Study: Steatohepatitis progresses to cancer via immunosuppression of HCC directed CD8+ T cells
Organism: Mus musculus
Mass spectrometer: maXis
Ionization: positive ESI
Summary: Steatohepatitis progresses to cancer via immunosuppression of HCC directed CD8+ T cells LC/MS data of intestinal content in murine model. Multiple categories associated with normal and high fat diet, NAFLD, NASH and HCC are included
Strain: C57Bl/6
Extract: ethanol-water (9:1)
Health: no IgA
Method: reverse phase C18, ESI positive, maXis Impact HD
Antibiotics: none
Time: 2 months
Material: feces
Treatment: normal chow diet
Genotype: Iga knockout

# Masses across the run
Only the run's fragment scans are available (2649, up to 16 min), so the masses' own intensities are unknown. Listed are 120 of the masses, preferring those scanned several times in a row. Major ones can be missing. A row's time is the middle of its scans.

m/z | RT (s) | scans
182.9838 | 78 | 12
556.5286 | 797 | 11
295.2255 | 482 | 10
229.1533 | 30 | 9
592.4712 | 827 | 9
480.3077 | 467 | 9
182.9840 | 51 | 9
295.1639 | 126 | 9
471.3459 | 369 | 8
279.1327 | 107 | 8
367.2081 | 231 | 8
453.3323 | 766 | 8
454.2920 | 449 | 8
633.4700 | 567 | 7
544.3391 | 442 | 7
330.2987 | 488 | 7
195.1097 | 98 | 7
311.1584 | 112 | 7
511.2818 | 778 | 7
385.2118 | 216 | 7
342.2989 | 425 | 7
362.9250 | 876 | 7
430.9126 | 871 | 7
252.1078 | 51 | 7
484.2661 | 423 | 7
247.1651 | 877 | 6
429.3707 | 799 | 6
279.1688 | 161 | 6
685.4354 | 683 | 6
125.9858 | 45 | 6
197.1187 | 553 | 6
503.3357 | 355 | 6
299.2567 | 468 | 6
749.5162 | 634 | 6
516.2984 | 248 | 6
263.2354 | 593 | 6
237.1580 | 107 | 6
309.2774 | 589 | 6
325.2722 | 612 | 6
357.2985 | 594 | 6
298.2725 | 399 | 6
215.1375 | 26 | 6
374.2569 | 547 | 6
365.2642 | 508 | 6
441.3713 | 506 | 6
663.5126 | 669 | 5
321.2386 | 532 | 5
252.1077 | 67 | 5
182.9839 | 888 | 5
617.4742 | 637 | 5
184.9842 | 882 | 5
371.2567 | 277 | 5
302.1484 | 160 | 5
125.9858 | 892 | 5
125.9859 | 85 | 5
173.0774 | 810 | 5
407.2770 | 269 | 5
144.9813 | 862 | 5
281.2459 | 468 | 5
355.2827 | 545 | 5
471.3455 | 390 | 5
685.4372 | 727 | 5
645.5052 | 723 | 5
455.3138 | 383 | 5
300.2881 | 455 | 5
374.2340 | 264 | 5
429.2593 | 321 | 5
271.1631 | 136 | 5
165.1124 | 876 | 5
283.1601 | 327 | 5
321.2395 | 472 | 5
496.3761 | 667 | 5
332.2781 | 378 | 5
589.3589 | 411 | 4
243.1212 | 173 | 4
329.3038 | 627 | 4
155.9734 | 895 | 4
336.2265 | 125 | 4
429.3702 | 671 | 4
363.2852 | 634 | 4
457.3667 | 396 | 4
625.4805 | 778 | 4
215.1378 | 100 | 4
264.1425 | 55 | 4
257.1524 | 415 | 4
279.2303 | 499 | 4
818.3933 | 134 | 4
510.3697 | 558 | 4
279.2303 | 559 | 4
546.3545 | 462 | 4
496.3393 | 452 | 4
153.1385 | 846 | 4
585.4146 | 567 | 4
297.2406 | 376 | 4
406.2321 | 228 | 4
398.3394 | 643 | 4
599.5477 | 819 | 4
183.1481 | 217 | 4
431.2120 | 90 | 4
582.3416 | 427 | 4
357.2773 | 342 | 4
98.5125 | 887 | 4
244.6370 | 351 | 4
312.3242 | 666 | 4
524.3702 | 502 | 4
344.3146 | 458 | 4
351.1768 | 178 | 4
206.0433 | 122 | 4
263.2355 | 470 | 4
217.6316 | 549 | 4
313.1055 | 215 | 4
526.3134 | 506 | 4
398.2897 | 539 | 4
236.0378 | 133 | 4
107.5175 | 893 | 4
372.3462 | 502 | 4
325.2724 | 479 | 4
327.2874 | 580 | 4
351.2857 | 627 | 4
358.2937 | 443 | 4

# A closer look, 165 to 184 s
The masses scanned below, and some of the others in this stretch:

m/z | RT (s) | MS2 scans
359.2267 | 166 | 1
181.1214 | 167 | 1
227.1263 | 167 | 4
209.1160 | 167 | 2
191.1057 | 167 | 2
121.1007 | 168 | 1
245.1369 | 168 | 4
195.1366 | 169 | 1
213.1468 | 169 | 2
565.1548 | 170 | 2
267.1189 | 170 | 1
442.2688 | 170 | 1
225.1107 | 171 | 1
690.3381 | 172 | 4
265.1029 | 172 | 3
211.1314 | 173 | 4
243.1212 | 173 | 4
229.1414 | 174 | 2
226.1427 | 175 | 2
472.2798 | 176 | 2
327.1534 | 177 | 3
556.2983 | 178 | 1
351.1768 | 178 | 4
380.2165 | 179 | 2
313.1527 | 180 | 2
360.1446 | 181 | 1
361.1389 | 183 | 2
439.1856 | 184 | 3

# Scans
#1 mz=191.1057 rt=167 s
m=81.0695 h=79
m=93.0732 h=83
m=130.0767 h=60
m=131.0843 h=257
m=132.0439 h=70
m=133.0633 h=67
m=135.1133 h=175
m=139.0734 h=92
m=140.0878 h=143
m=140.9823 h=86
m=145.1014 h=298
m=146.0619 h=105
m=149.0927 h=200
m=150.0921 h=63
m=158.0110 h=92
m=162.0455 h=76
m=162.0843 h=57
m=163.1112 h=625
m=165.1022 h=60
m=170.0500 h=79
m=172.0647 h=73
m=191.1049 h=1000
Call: Ion C12H15O2+, likely [M+H]+ of C12H14O2; structure open. (p = 0.88).
Annotated peaks: m/z 81.0695 C6H9+; m/z 131.0843 C10H11+ (loss of C2H4O2); m/z 133.0633 C9H9O+ (loss of C3H6O); m/z 139.0734 C8H11O2+ (loss of C4H4); m/z 145.1014 C11H13+ (loss of CH2O2); m/z 163.1112 C11H15O+ (loss of CO); m/z 191.1049 C12H15O2+ precursor
Chance of each structure for C12H14O2 [M+H]+: Ligustilide, CCCC=C1OC(=O)C2=C1CCC=C2 (0.19); 8-methyltricyclo[6.2.1.01,5]undec-9-ene-7,11-dione, CC12C=CC3(CCCC3CC1=O)C2=O (0.14); 3-butan-2-ylidene-4,5-dihydro-2-benzofuran-1-one, CCC(C)=C1OC(=O)C2=C1CCC=C2 (0.10); not listed (0.57)

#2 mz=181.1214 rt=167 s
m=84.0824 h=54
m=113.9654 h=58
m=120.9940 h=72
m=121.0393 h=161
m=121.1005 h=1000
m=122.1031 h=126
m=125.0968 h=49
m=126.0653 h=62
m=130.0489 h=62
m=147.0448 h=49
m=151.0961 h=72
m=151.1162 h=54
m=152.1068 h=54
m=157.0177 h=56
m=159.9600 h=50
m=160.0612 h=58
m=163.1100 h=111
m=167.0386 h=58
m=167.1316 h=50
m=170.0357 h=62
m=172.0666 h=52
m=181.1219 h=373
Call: Ion C11H17O2+, likely [M+H]+ of C11H16O2; structure open. (p = 0.73).
Annotated peaks: m/z 121.1005 C9H13+ (loss of C2H4O2); m/z 125.0968 C8H13O+ (loss of C3H4O); m/z 163.1100 C11H15O+ (loss of H2O); m/z 181.1219 C11H17O2+ precursor

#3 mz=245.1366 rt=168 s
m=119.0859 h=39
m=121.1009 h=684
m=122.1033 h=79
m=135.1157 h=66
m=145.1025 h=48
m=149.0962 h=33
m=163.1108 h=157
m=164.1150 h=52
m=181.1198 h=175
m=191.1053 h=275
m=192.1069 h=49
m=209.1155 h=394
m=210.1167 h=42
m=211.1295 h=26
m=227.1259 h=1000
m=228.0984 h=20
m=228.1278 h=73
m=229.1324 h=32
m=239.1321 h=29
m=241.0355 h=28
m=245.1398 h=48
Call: Ion C12H21O5+, likely [M+H]+ of C12H20O5; structure open. (p = 0.96).
Annotated peaks: m/z 121.1009 C9H13+; m/z 135.1157 C10H15+; m/z 163.1108 C11H15O+; m/z 181.1198 C11H17O2+ (loss of CH2O2 + H2O); m/z 191.1053 C12H15O2+ (loss of 3 H2O); m/z 209.1155 C12H17O3+ (loss of 2 H2O); m/z 227.1259 C12H19O4+ (loss of H2O); m/z 245.1398 C12H21O5+ precursor

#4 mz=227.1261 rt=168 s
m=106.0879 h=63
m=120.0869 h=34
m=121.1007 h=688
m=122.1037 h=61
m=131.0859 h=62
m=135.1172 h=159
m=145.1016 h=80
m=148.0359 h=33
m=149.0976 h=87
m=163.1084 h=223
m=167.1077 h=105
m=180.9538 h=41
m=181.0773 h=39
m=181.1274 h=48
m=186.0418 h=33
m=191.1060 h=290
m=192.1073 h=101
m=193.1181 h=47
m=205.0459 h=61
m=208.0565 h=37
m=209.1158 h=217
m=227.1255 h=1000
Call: Elutes with scan 3, and together they fit one molecule, C12H20O5, as [M+H]+ there and [M+H-H2O]+ here. The ion is then C12H19O4+.
Annotated peaks: m/z 121.1007 C9H13+; m/z 131.0859 C10H11+; m/z 135.1172 C10H15+ (loss of C2H4O4); m/z 145.1016 C11H13+; m/z 191.1060 C12H15O2+ (loss of 2 H2O); m/z 209.1158 C12H17O3+ (loss of H2O); m/z 227.1255 C12H19O4+ precursor

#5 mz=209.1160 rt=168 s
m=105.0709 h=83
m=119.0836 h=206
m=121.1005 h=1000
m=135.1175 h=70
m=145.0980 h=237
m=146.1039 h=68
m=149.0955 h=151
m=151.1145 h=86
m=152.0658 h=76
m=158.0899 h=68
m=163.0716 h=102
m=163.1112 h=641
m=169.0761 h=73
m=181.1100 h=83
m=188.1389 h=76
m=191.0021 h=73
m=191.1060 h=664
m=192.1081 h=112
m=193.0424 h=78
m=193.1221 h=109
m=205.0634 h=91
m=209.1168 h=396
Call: Appears at about the same time as scan 3, and together they fit one molecule, C12H20O5, as [M+H]+ there and [M+H-2H2O]+ here. That would make the ion C12H17O3+.
Annotated peaks: m/z 105.0709 C8H9+; m/z 119.0836 C9H11+ (loss of C3H6O3); m/z 121.1005 C9H13+ (loss of C3H4O3); m/z 135.1175 C10H15+ (loss of C2H2O3); m/z 149.0955 C10H13O+ (loss of C2H4O2); m/z 163.1112 C11H15O+ (loss of CH2O2); m/z 191.1060 C12H15O2+ (loss of H2O); m/z 209.1168 C12H17O3+ precursor

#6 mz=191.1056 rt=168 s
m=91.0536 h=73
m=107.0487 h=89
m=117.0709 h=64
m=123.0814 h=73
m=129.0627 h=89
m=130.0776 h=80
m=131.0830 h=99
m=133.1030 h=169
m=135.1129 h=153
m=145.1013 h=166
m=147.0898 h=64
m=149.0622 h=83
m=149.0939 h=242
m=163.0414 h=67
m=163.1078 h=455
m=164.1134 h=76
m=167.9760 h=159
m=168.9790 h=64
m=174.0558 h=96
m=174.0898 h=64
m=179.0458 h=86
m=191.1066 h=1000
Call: Ion C12H15O2+, likely [M+H]+ of C12H14O2; structure open.

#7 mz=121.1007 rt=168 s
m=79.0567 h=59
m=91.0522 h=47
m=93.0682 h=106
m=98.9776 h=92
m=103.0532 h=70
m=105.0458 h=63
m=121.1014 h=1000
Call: Composition C9H13+; not identified further.

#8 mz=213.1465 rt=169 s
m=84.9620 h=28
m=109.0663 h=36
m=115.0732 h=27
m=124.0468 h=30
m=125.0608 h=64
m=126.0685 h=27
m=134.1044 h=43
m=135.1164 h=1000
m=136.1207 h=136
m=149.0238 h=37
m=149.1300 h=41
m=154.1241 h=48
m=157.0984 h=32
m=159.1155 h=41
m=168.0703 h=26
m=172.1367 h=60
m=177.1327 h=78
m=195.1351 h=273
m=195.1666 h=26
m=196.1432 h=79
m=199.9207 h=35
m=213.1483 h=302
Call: Ion formula probably C12H21O3+. (p = 0.86).
Annotated peaks: m/z 135.1164 C10H15+ (loss of C2H6O3); m/z 159.1155 C12H15+ (loss of 3 H2O); m/z 195.1351 C12H19O2+ (loss of H2O); m/z 213.1483 C12H21O3+ precursor
Chance of each structure for C12H20O3 [M+H]+: Dihydrojasmonic Acid, CCCCCC1C(=O)CCC1CC(=O)O (0.10); [(5S)-5-hydroxy-1,4,4-trimethylcyclohept-2-en-1-yl] acetate, CC(=O)OC1(C)C=CC(C)(C)C(O)CC1 (0.06); COC(=O)C12CCC(C)(C(O)C1)C2(C)C (0.05); not listed (0.79)

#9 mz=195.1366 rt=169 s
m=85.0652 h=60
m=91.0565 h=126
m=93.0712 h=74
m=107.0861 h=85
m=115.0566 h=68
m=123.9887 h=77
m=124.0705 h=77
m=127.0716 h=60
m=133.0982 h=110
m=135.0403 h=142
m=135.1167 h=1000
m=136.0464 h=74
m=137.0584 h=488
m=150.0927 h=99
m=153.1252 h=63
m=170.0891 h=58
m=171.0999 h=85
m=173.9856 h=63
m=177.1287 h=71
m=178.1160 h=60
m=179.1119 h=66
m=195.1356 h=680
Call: Ion C12H19O2+, likely [M+H]+ of C12H18O2; structure open. (p = 0.82).
Annotated peaks: m/z 85.0652 C5H9O+; m/z 107.0861 C8H11+ (loss of C4H8O2); m/z 135.1167 C10H15+ (loss of C2H4O2); m/z 137.0584 C8H9O2+ (loss of C4H10); m/z 153.1252 C10H17O+ (loss of C2H2O); m/z 195.1356 C12H19O2+ precursor
Chance of each structure for C12H18O2 [M+H]+: C=C(C)C1CC=C(C)C(OC(C)=O)C1 (0.25); Pinocarvyl acetate, trans-, C=C1C(OC(C)=O)CC2CC1C2(C)C (0.12); p-Mentha-1(7),5-dien-2-ol acetate, C=C1C=CC(C(C)C)CC1OC(C)=O (0.06); not listed (0.57)

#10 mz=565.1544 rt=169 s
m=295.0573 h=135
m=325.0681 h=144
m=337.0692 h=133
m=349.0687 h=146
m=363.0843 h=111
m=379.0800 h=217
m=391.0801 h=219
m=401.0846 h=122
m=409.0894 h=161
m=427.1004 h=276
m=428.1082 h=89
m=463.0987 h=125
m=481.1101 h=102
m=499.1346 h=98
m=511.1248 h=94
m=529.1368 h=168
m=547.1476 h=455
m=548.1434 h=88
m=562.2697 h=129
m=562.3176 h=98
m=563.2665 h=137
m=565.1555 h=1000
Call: Composition C26H29O14+; not identified further.

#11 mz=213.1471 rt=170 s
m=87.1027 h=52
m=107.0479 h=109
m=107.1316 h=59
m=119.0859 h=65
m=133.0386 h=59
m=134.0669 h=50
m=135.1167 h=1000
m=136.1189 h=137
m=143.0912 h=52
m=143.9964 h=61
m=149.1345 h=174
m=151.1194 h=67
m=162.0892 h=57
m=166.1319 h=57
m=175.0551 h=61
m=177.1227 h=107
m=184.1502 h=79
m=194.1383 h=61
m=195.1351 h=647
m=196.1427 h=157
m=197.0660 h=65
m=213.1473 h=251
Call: Ion C12H21O3+, likely [M+H]+ of C12H20O3; structure open. A better scan would help confirm this. (p = 0.91).
Annotated peaks: m/z 107.0479 C7H7O+; m/z 119.0859 C9H11+; m/z 135.1167 C10H15+ (loss of C2H6O3); m/z 195.1351 C12H19O2+ (loss of H2O); m/z 213.1473 C12H21O3+ precursor
Chance of each structure for C12H20O3 [M+H]+: cucurbic acid, CCC=CCC1C(O)CCC1CC(=O)O (0.44); CCC=CCC1CCC(O)C1CC(=O)O (0.04); CCCCCC12OC(=O)CC1CCC2O (0.03); not listed (0.49)

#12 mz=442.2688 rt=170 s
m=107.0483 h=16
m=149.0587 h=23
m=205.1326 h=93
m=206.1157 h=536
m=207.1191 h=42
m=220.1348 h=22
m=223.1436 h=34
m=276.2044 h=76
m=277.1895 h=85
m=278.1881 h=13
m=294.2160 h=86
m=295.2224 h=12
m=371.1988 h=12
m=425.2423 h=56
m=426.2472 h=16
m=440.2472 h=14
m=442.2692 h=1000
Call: Ion C25H36N3O4+, likely [M+H]+ of C25H35N3O4; structure open. (p = 0.87). Likely class: Phenols.
Annotated peaks: m/z 149.0587 C9H9O2+; m/z 205.1326 C12H17N2O+; m/z 206.1157 C12H16NO2+; m/z 223.1436 C12H19N2O2+; m/z 276.2044 C16H26N3O+; m/z 277.1895 C16H25N2O2+; m/z 294.2160 C16H28N3O2+; m/z 425.2423 C25H33N2O4+ (loss of NH3); m/z 442.2692 C25H36N3O4+ precursor
Chance of each structure for C25H35N3O4 [M+H]+: NCCCCN(CCCNC(=O)CCc1ccc(O)cc1)C(=O)CCc1ccc(O)cc1 (in silico) (0.11); O=C(CCc1ccc(O)cc1)NCCCCNCCCNC(=O)CCc1ccc(O)cc1 (in silico) (0.05); not listed (0.84)

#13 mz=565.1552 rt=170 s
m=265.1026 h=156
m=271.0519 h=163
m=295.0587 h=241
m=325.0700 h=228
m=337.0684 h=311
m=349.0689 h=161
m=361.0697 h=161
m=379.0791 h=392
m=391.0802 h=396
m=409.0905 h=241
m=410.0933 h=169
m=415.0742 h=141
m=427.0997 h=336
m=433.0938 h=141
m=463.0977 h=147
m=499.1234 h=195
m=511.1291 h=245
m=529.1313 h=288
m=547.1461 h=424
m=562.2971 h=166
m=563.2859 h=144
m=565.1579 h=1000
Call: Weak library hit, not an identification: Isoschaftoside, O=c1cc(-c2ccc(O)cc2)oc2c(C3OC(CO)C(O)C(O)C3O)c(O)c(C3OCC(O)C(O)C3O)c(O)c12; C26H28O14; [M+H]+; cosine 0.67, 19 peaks. Candidate ion formulas, none certain: C27H25N4O10+ 0.10; C32H25N2O8+ 0.10. Losses from the precursor: H2O to 547.1461, 2 H2O to 529.1313.

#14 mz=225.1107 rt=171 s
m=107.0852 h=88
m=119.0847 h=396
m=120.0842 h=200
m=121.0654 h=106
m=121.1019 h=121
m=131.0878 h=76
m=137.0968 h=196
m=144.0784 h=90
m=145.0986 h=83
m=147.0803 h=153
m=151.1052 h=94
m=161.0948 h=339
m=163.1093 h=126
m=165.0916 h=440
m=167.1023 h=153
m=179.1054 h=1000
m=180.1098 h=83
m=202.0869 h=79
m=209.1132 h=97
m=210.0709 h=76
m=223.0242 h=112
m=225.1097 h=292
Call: Composition C12H17O4+; not identified further. (p = 0.94).
Annotated peaks: m/z 107.0852 C8H11+; m/z 119.0847 C9H11+; m/z 121.0654 C8H9O+; m/z 121.1019 C9H13+; m/z 137.0968 C9H13O+ (loss of C3H4O3); m/z 147.0803 C10H11O+ (loss of C2H6O3); m/z 161.0948 C11H13O+ (loss of CH2O2 + H2O); m/z 163.1093 C11H15O+ (loss of CH2O3); m/z 165.0916 C10H13O2+ (loss of C2H4O2); m/z 179.1054 C11H15O2+ (loss of CH2O2); m/z 225.1097 C12H17O4+ precursor

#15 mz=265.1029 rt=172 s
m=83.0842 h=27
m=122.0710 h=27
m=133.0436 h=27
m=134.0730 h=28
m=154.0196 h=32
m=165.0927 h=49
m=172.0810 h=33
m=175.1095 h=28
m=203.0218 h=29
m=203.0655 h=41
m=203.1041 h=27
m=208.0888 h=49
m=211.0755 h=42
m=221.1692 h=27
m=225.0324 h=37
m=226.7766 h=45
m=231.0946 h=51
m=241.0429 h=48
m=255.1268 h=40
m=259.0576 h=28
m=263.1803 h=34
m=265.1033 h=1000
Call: Composition C12H18NaO5+; not identified further. This ion alone may not settle the call.

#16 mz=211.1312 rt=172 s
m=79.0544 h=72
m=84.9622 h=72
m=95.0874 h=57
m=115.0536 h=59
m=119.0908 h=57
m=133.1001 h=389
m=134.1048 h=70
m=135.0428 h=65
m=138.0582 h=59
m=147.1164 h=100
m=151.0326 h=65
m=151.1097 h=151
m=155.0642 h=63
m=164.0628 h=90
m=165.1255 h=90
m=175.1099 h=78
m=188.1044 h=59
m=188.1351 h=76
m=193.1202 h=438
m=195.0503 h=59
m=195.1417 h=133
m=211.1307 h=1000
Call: Composition C12H19O3+; not identified further. (p = 0.99).
Annotated peaks: m/z 79.0544 C6H7+; m/z 115.0536 C9H7+; m/z 133.1001 C10H13+ (loss of C2H6O3); m/z 147.1164 C11H15+ (loss of CH2O2 + H2O); m/z 151.1097 C10H15O+ (loss of C2H4O2); m/z 165.1255 C11H17O+ (loss of CH2O2); m/z 175.1099 C12H15O+ (loss of 2 H2O); m/z 193.1202 C12H17O2+ (loss of H2O); m/z 211.1307 C12H19O3+ precursor

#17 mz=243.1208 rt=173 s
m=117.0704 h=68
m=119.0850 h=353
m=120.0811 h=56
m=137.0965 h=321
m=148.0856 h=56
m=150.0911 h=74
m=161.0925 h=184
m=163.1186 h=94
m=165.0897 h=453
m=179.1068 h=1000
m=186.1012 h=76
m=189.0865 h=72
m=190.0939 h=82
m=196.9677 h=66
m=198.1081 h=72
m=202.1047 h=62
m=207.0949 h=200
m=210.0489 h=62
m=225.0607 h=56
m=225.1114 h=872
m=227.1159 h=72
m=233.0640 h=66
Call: Ion formula probably C12H19O5+. This ion alone may not settle the call. (p = 0.88).
Annotated peaks: m/z 117.0704 C9H9+; m/z 119.0850 C9H11+; m/z 137.0965 C9H13O+; m/z 165.0897 C10H13O2+ (loss of C2H6O3); m/z 179.1068 C11H15O2+ (loss of CH2O2 + H2O); m/z 225.1114 C12H17O4+ (loss of H2O)

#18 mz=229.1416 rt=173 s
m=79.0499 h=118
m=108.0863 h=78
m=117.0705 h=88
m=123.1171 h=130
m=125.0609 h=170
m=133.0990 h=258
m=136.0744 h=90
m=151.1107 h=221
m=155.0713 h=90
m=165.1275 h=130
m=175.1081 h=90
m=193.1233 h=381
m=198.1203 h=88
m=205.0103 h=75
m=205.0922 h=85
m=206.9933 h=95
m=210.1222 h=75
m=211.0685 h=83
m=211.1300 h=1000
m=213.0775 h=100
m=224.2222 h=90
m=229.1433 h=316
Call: Ion formula probably C12H21O4+. (p = 0.70).
Annotated peaks: m/z 117.0705 C9H9+; m/z 123.1171 C9H15+; m/z 133.0990 C10H13+; m/z 151.1107 C10H15O+ (loss of C2H6O3); m/z 165.1275 C11H17O+ (loss of CH2O2 + H2O); m/z 211.1300 C12H19O3+ (loss of H2O); m/z 229.1433 C12H21O4+ precursor

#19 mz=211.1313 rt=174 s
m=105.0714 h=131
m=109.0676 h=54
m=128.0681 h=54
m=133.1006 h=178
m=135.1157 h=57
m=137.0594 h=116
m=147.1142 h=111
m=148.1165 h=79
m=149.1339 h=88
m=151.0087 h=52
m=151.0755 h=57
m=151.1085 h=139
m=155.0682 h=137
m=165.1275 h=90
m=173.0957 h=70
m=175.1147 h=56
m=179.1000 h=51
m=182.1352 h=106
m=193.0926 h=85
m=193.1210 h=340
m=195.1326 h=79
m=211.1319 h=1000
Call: Composition C12H19O3+; not identified further.

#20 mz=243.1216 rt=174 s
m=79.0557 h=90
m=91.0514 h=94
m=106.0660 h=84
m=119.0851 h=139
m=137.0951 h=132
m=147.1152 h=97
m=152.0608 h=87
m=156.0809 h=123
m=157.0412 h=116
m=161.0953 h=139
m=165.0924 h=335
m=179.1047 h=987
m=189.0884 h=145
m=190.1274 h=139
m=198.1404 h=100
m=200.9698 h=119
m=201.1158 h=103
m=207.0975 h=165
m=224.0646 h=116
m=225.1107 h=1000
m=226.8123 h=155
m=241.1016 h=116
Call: Ion C12H19O5+, likely [M+H]+ of C12H18O5; structure open. (p = 0.78).
Annotated peaks: m/z 119.0851 C9H11+; m/z 137.0951 C9H13O+; m/z 147.1152 C11H15+ (loss of CH4O5); m/z 161.0953 C11H13O+; m/z 179.1047 C11H15O2+ (loss of CH2O2 + H2O); m/z 189.0884 C12H13O2+ (loss of 3 H2O); m/z 225.1107 C12H17O4+ (loss of H2O)
Chance of each structure for C12H18O5 [M+H]+: O=C(O)CCC12CCCCC1(O)OC(=O)CC2 (0.21); O=C(O)CCC1(CCC(=O)O)CCCCC1=O (0.14); not listed (0.65)

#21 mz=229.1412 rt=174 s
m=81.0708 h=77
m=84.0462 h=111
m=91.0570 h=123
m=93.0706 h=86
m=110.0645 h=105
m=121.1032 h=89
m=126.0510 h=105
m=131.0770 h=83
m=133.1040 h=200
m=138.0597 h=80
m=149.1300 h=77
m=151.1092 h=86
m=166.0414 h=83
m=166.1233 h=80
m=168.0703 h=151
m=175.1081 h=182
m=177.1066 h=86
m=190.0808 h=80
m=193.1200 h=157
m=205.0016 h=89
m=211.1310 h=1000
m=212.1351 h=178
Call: Ion formula probably C12H21O4+. A better scan would help confirm this. (p = 0.69).
Annotated peaks: m/z 81.0708 C6H9+; m/z 93.0706 C7H9+; m/z 149.1300 C11H17+ (loss of CH4O4); m/z 193.1200 C12H17O2+ (loss of 2 H2O); m/z 211.1310 C12H19O3+ (loss of H2O)

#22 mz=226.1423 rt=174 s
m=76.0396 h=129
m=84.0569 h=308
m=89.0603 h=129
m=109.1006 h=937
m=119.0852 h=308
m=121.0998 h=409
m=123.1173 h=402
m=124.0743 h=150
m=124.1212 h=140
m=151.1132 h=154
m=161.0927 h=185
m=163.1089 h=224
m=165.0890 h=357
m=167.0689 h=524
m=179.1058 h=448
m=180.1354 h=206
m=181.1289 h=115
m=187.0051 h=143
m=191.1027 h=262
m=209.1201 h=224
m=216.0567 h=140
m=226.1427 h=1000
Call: Composition C12H20NO3+; not identified further. (p = 0.94).
Annotated peaks: m/z 76.0396 C2H6NO2+; m/z 109.1006 C8H13+; m/z 119.0852 C9H11+; m/z 121.0998 C9H13+; m/z 123.1173 C9H15+; m/z 124.0743 C7H10NO+; m/z 165.0890 C10H13O2+ (loss of C2H7NO); m/z 167.0689 C9H11O3+ (loss of C3H9N); m/z 179.1058 C11H15O2+ (loss of CH5NO); m/z 226.1427 C12H20NO3+ precursor

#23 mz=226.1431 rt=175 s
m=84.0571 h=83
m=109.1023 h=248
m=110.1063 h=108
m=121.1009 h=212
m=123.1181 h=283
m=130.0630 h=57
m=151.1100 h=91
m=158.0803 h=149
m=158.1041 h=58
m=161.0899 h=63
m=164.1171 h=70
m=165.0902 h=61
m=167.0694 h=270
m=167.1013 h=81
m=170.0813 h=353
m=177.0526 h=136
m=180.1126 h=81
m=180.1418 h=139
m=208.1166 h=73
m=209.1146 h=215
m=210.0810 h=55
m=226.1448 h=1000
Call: Ion formula probably C12H20NO3+. (p = 0.88).
Annotated peaks: m/z 121.1009 C9H13+; m/z 130.0630 C9H8N+; m/z 151.1100 C10H15O+ (loss of C2H5NO2); m/z 158.0803 C7H12NO3+ (loss of C5H8); m/z 165.0902 C10H13O2+ (loss of C2H7NO); m/z 167.0694 C9H11O3+ (loss of C3H9N); m/z 170.0813 C8H12NO3+ (loss of C4H8); m/z 209.1146 C12H17O3+ (loss of NH3); m/z 226.1448 C12H20NO3+ precursor

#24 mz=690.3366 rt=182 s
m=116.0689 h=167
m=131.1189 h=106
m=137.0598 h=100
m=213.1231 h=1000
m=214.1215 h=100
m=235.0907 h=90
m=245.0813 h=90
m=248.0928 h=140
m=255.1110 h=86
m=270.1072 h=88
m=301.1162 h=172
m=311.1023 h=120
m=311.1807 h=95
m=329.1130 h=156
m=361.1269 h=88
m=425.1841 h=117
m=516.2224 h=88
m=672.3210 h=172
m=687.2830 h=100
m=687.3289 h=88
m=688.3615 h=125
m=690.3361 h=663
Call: Losses from the precursor: H2O to 672.3210. Low-mass fragments fit 116.0689 C5H10NO2+.

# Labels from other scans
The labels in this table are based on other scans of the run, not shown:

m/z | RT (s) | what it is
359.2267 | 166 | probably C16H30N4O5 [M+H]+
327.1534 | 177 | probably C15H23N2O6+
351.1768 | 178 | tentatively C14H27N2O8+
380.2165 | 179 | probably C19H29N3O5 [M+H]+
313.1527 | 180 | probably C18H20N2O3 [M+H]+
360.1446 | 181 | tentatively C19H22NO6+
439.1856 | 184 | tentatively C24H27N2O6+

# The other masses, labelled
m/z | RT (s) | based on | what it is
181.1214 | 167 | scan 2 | probably C11H16O2 [M+H]+
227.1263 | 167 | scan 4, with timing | probably [M+H-H2O]+ of the molecule that gives 245.1369 (C12H20O5)
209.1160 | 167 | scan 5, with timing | probably [M+H-2H2O]+ of the molecule that gives 245.1369 (C12H20O5)
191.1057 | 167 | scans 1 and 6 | probably C12H14O2 [M+H]+
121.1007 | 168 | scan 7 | probably C9H13+
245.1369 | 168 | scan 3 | probably C12H20O5 [M+H]+
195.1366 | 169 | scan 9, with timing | probably [M+H-H2O]+ of the molecule that gives 213.1468 (C12H20O3)
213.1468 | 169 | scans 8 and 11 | probably C12H20O3 [M+H]+
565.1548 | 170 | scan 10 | probably C26H29O14+
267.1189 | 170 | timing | probably [M+Na]+ of the molecule that gives 245.1369 (C12H20O5)
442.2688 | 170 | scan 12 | probably C25H35N3O4 [M+H]+
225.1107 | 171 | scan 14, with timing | probably [M+H-H2O]+ of the molecule that gives 243.1212 (C12H18O5)
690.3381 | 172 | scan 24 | unknown
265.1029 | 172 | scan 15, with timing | probably [M+Na]+ of the molecule that gives 243.1212 (C12H18O5)
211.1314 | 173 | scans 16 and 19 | C12H19O3+
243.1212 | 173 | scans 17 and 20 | probably C12H18O5 [M+H]+
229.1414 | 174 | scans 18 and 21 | tentatively C12H21O4+
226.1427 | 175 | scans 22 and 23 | C12H20NO3+
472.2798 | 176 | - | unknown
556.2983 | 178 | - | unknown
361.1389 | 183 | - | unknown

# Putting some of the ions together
- At 168 s, 4 masses probably come from one molecule, C12H20O5: 245.1369 [M+H]+, 267.1189 [M+Na]+, 227.1263 [M+H-H2O]+ and 209.1160 [M+H-2H2O]+.
- At 169 s, 2 masses probably come from one molecule, C12H20O3: 213.1468 [M+H]+ and 195.1366 [M+H-H2O]+.
- At 173 s, 3 masses probably come from one molecule, C12H18O5: 243.1212 [M+H]+, 265.1029 [M+Na]+ and 225.1107 [M+H-H2O]+.